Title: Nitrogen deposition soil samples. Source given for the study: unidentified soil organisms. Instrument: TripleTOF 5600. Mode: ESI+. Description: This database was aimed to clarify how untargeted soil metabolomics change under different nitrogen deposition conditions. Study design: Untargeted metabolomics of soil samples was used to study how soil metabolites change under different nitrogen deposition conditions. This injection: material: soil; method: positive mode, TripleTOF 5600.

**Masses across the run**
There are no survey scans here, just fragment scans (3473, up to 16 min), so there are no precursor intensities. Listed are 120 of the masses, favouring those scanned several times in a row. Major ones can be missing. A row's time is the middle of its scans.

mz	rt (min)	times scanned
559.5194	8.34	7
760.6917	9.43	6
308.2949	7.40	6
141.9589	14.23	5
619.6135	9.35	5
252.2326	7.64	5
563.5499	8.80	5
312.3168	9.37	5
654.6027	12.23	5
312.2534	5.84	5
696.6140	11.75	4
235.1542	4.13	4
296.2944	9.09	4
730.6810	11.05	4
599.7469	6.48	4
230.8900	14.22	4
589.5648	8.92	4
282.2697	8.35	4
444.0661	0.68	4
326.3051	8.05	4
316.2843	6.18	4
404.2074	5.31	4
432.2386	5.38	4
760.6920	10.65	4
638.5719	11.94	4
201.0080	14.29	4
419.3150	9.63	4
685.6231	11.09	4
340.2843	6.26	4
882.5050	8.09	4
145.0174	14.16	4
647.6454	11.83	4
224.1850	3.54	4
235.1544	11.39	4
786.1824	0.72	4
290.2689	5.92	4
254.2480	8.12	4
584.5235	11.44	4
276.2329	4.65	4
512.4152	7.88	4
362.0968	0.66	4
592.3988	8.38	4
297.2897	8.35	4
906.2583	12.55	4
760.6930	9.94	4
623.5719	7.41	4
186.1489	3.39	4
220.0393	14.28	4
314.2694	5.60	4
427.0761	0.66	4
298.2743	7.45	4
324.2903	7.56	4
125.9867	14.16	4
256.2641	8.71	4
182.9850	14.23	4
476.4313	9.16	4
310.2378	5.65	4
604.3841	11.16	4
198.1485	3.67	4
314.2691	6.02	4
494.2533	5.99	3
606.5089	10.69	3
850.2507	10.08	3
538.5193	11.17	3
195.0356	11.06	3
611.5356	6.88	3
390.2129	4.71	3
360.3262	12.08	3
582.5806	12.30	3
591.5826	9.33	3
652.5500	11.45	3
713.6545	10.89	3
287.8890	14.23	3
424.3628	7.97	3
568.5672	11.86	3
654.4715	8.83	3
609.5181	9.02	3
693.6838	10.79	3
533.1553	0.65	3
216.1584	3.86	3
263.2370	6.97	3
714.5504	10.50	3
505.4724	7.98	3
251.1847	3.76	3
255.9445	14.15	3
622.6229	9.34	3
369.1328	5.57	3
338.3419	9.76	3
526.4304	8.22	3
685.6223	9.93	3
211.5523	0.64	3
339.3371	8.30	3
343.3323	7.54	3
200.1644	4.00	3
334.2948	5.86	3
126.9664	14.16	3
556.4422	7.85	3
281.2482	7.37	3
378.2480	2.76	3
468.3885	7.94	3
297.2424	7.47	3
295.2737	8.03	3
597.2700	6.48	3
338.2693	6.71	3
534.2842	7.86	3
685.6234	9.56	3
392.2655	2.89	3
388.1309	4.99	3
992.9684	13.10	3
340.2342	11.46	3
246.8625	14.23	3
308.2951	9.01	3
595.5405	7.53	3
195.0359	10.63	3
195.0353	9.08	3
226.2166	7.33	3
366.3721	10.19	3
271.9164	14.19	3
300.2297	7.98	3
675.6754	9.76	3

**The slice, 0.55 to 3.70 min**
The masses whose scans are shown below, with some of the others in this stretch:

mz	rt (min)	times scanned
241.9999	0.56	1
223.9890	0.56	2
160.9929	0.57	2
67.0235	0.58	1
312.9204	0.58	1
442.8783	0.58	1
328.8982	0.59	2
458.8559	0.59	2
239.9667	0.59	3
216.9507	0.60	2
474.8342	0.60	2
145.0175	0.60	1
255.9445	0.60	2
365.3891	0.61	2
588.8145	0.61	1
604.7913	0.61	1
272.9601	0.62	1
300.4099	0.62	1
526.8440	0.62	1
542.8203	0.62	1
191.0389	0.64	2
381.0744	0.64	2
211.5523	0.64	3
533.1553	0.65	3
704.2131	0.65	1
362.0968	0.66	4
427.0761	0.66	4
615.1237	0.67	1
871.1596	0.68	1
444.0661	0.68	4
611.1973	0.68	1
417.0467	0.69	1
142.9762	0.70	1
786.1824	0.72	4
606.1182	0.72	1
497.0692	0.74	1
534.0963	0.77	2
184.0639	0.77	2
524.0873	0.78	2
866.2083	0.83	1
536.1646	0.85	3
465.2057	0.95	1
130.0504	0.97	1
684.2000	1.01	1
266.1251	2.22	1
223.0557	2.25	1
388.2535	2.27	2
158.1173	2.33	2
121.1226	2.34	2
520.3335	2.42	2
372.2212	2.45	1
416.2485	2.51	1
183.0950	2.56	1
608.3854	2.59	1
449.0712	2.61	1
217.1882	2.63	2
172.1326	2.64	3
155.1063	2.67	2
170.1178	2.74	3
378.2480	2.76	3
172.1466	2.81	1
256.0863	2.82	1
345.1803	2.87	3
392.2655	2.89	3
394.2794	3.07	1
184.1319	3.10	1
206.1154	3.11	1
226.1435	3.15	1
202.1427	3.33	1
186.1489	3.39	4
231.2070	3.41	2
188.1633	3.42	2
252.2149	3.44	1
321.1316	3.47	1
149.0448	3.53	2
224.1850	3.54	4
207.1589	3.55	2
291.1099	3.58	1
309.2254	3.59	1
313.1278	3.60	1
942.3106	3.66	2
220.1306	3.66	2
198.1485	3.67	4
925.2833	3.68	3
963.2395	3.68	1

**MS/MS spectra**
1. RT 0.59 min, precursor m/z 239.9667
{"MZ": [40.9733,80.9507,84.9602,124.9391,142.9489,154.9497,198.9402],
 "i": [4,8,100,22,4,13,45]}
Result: Reads as inorganic or metal-containing ion. (p = 0.80)

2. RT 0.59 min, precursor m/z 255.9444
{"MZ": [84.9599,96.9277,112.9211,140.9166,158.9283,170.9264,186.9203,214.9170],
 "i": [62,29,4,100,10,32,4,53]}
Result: Reads as inorganic or metal-containing ion. (p = 0.80)

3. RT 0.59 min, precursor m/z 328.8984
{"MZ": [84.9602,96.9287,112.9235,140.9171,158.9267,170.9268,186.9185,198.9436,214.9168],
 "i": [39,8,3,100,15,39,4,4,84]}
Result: Reads as inorganic or metal-containing ion. (p = 0.80)

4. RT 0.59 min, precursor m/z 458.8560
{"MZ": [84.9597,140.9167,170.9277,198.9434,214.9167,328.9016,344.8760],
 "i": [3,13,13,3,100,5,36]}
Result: Reads as inorganic or metal-containing ion. (p = 0.80)

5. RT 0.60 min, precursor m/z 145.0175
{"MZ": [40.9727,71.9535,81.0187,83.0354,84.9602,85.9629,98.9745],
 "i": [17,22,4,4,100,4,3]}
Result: Reads as inorganic or metal-containing ion. (p = 0.80)

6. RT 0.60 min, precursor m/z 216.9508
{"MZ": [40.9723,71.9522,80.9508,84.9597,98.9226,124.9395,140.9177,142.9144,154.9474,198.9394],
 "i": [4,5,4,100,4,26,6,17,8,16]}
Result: Reads as inorganic or metal-containing ion. (p = 0.80)

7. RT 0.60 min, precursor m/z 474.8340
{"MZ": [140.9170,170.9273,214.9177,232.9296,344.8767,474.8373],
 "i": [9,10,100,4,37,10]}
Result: Reads as inorganic or metal-containing ion. (p = 0.80)

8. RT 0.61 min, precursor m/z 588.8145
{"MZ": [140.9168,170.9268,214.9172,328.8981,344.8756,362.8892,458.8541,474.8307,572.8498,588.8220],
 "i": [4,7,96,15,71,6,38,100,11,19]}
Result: Reads as inorganic or metal-containing ion. (p = 0.80)

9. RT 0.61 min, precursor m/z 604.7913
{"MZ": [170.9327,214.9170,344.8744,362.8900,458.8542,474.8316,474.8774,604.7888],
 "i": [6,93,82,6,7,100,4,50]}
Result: Reads as inorganic or metal-containing ion. (p = 0.80)

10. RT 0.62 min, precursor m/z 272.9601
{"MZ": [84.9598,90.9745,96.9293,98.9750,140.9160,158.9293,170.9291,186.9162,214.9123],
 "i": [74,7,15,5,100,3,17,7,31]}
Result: Reads as inorganic or metal-containing ion. (p = 0.80)

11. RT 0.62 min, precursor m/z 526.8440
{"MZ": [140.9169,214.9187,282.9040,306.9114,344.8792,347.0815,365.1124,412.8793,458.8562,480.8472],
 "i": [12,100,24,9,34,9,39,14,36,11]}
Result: Reads as inorganic or metal-containing ion. (p = 0.80)

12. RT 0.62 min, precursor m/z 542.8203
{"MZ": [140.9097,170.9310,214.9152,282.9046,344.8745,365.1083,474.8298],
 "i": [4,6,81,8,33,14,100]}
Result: Reads as inorganic or metal-containing ion. (p = 0.80)

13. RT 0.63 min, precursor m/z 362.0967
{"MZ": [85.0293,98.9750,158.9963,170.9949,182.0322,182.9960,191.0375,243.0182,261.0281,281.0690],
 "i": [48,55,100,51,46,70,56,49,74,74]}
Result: Precursor loses C6H12O6 to 182.0322. Small ions: 85.0293 C4H5O2+. No confident formula. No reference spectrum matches.

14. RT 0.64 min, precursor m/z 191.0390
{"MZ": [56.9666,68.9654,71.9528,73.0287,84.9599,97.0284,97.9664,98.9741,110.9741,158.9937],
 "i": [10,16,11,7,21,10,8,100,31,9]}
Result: Reads as calcium adduct ion (CaC6H14NOCl+). (p = 0.64)

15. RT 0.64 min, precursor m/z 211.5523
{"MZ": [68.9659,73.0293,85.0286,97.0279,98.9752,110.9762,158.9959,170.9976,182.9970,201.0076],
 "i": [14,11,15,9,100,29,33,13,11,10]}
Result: No confident formula. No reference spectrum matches.

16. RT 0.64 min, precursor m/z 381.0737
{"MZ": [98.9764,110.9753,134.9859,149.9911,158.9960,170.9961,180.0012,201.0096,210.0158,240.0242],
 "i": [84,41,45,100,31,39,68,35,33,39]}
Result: Reads as calcium adduct ion (CaC9H25O11S+). (p = 0.56)

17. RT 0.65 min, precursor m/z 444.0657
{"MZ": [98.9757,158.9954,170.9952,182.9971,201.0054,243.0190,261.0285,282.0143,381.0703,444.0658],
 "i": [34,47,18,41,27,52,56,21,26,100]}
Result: Precursor loses C6H10O5 to 282.0143. No confident formula. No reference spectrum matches.

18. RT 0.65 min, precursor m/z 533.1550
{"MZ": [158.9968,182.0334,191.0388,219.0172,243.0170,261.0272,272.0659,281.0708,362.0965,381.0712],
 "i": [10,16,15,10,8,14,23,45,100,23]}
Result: Ranked ion formulas (unconfirmed): C19H35O13P2+, score 0.10. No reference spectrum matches.

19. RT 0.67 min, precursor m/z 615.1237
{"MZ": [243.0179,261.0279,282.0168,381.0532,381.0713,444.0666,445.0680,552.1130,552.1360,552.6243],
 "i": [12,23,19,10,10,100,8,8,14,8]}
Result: Ion formula probably C23H23F7N4O6P+.

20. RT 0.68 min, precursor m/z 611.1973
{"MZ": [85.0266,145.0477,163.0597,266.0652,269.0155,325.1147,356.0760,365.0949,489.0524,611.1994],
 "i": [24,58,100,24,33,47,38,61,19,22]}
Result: Ion formula probably C28H35O15+. (p = 0.81).
Peak assignments: m/z 611.1994 C28H35O15+ (precursor); m/z 365.0949 C10H21O14+; m/z 356.0760 C15H16O10+•; m/z 325.1147 C12H21O10+; m/z 269.0155 C7H9O11+; m/z 163.0597 C6H11O5+

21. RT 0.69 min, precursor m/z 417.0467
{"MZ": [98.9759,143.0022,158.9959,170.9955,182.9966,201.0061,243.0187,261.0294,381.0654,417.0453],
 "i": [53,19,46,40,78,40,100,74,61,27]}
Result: Ranked ion formulas (unconfirmed): C11H19N2O11P2+, score 0.10. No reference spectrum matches.

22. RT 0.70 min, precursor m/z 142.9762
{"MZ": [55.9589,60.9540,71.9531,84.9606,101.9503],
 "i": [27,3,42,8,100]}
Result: Reads as inorganic or metal-containing ion. (p = 0.80)

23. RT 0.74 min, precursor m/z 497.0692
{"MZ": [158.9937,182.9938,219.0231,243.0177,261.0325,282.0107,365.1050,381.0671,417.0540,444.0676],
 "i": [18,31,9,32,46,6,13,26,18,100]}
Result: Ranked ion formulas (unconfirmed): C20H21N2O9S2+, score 0.09. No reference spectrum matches.

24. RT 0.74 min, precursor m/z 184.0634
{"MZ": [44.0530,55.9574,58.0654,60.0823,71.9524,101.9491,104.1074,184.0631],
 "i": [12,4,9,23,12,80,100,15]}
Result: Tentatively choline sulfate, C[N+](C)(C)CCOS(=O)(=O)[O-] (C5H14NO4S, [M]+). Some main peaks are unassigned, so the spectrum may be mixed.

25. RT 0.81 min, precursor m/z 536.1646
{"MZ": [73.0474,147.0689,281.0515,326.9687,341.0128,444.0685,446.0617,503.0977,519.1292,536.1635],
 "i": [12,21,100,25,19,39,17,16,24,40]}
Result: Reads as siloxane background ion. This scan alone may not settle the call. (p = 0.93)

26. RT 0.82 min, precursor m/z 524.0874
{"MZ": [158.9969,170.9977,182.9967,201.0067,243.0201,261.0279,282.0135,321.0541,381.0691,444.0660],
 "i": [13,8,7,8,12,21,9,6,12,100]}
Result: Ranked ion formulas (unconfirmed): C26H17F3N3O4S+, score 0.39. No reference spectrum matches.

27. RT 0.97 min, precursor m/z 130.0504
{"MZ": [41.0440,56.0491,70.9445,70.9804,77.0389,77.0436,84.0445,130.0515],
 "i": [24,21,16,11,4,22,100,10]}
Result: Tentatively Pyroglutamic acid, O=C1CCC(C(=O)O)N1 (C5H7NO3, [M+H]+). (p = 0.52).
Ranked candidates for C5H7NO3 [M+H]+: Pyroglutamic acid, O=C1CCC(C(=O)O)N1 52%; 5-hydroxy-2,3-dihydro-1H-pyrrole-2-carboxylic acid, O=C(O)C1CC=C(O)N1 4%; 4-Oxoproline, O=C1CNC(C(=O)O)C1 4%; other 40%
Peak assignments: m/z 84.0445 C4H6NO+ (CH2O2 lost); m/z 56.0491 C3H6N+ (C2H2O3 lost)

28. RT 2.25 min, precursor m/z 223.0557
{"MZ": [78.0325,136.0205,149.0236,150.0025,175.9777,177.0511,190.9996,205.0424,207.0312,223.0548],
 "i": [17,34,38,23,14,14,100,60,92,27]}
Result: Precursor loses CH2O2 to 177.0511. No confident formula. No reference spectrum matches.

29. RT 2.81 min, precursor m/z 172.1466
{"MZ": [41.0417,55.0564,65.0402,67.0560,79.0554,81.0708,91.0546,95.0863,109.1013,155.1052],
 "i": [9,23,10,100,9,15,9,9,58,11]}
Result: Small ions: 95.0863 C7H11+, 81.0708 C6H9+. No confident formula. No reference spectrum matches.

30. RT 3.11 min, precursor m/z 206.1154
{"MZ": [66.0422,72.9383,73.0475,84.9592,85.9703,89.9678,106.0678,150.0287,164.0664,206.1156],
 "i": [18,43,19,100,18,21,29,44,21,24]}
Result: Composition C10H17NNaO2+; not identified further. This ion alone may not settle the call. Some main peaks are unassigned, so the spectrum may be mixed.

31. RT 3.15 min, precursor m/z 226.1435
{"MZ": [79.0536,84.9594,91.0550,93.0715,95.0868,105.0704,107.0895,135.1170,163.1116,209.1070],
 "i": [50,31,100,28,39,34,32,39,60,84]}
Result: Ion formula probably C12H20NO3+. The call may need more than this one scan.

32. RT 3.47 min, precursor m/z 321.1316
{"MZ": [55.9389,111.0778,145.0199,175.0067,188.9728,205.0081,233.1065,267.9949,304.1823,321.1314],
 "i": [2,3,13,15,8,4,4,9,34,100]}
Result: Composition C15H22NaO6+; not identified further. This ion alone may not settle the call.

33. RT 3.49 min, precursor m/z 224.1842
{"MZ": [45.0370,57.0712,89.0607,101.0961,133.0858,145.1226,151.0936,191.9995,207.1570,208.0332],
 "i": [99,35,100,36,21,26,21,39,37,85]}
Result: Precursor loses NH3 to 207.1570. No confident formula. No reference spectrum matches.

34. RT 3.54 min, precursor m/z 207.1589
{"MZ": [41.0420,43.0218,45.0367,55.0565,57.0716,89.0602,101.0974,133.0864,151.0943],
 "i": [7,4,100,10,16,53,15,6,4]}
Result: [M+H]+, C10H22O4, O(CCOCCO)CCOCCCC, Triethylene glycol monobutyl ether [level 2].
Peak assignments: m/z 133.0864 C6H13O3+ (piece *CCOCCOCCO); m/z 89.0602 C4H9O2+ (piece *CCOCCO)

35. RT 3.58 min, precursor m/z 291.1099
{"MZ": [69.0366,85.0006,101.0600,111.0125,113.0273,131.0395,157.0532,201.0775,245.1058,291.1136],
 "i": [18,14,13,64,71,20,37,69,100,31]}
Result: Precursor loses CH2O2 to 245.1058. No confident formula. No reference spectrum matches.

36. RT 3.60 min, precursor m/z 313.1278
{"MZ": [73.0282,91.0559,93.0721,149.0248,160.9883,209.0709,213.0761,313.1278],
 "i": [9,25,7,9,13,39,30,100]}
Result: Ion formula probably C13H22NaO7+. This scan alone may not settle the call.

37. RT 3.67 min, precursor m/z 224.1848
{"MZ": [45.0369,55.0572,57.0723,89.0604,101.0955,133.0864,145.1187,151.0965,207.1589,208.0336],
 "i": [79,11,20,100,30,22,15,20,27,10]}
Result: Appears at about the same time as scan 34, and together they fit one molecule, C10H22O4, as [M+H]+ there and [M+NH4]+ here. [M+NH4]+ of C10H22O4, probably Triethylene glycol monobutyl ether, CCCCOCCOCCOCCO. (p = 0.83). Likely class: Organooxygen compounds.
Ranked candidates for C10H22O4 [M+NH4]+: Triethylene glycol monobutyl ether, CCCCOCCOCCOCCO 83%; other 17%
Peak assignments: m/z 207.1589 C10H23O4+ (NH3 lost); m/z 151.0965 C6H15O4+ (piece *OCCOCCOCCO); m/z 101.0955 C6H13O+ (piece *CCOCCCC); m/z 89.0604 C4H9O2+ (piece *CCOCCO)

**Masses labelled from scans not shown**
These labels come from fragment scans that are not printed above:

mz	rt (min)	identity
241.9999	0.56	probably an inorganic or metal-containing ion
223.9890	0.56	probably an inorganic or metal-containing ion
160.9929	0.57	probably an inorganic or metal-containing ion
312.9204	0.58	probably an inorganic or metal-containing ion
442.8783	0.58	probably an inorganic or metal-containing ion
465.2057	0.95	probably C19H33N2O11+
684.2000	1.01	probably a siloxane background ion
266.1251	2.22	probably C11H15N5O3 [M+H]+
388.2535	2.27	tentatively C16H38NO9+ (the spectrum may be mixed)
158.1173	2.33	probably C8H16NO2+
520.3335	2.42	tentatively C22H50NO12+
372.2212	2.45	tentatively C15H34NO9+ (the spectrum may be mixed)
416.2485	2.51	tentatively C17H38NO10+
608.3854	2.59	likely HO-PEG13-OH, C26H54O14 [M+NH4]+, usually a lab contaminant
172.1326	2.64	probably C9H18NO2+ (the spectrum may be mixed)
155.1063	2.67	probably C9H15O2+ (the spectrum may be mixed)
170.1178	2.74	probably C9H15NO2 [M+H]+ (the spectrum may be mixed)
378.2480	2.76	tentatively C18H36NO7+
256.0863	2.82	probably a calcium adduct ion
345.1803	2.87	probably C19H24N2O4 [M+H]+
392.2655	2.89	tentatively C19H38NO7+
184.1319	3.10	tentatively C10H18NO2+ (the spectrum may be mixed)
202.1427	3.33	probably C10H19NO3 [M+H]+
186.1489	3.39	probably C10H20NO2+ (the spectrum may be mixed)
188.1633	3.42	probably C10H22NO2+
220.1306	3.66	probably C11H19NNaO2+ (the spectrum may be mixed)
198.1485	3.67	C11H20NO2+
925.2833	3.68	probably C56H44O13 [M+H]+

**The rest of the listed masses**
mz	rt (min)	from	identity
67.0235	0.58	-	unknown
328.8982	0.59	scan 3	probably an inorganic or metal-containing ion
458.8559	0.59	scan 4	probably an inorganic or metal-containing ion
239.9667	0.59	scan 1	probably an inorganic or metal-containing ion
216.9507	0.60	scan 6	probably an inorganic or metal-containing ion
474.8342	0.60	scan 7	probably an inorganic or metal-containing ion
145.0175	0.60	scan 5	probably an inorganic or metal-containing ion
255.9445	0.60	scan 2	probably an inorganic or metal-containing ion
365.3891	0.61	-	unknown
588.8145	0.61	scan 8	probably an inorganic or metal-containing ion
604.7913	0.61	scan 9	probably an inorganic or metal-containing ion
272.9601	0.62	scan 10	probably an inorganic or metal-containing ion
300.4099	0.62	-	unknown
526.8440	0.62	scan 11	probably an inorganic or metal-containing ion
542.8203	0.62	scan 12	probably an inorganic or metal-containing ion
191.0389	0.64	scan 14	probably a calcium adduct ion
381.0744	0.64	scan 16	probably a calcium adduct ion
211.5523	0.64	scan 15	unknown
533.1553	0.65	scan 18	unknown
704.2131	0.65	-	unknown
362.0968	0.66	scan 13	unknown
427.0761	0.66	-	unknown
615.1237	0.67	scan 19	tentatively C23H23F7N4O6P+
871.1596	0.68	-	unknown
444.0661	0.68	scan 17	unknown
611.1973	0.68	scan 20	tentatively C28H35O15+
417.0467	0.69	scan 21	unknown
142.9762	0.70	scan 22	probably an inorganic or metal-containing ion
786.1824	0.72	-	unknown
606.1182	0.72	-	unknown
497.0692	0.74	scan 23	unknown
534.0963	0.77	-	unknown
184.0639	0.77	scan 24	tentatively choline sulfate, C5H14NO4S [M]+ (the spectrum may be mixed)
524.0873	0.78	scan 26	unknown
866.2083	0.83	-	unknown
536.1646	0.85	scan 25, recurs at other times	probably a siloxane background ion (perhaps background, or a peak's tail)
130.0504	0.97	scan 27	tentatively Pyroglutamic acid, C5H7NO3 [M+H]+
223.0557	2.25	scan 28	unknown
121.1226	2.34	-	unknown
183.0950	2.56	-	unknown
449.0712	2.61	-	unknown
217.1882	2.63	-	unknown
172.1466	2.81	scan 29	unknown
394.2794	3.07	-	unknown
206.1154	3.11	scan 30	probably C10H17NNaO2+ (the spectrum may be mixed)
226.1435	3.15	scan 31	tentatively C12H20NO3+
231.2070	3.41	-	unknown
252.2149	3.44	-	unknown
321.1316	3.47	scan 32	probably C15H22NaO6+
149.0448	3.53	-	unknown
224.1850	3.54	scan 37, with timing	probably [M+NH4]+ of the molecule that gives 207.1589 (putatively Triethylene glycol monobutyl ether), usually a lab contaminant
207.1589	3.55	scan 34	putatively Triethylene glycol monobutyl ether, C10H22O4 [M+H]+, usually a lab contaminant
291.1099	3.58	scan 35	unknown
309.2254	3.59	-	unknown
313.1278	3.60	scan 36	tentatively C13H22NaO7+
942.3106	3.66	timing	probably [M+NH4]+ of the molecule that gives 925.2833 (C56H44O13)
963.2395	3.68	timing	probably [M+K]+ of the molecule that gives 925.2833 (C56H44O13)

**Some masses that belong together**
- At 3.55 min, 2 masses probably come from one molecule, putatively Triethylene glycol monobutyl ether (C10H22O4), usually a lab contaminant: 207.1589 [M+H]+ and 224.1850 [M+NH4]+.
- At 3.68 min, 3 masses probably come from one molecule, C56H44O13: 925.2833 [M+H]+, 942.3106 [M+NH4]+ and 963.2395 [M+K]+.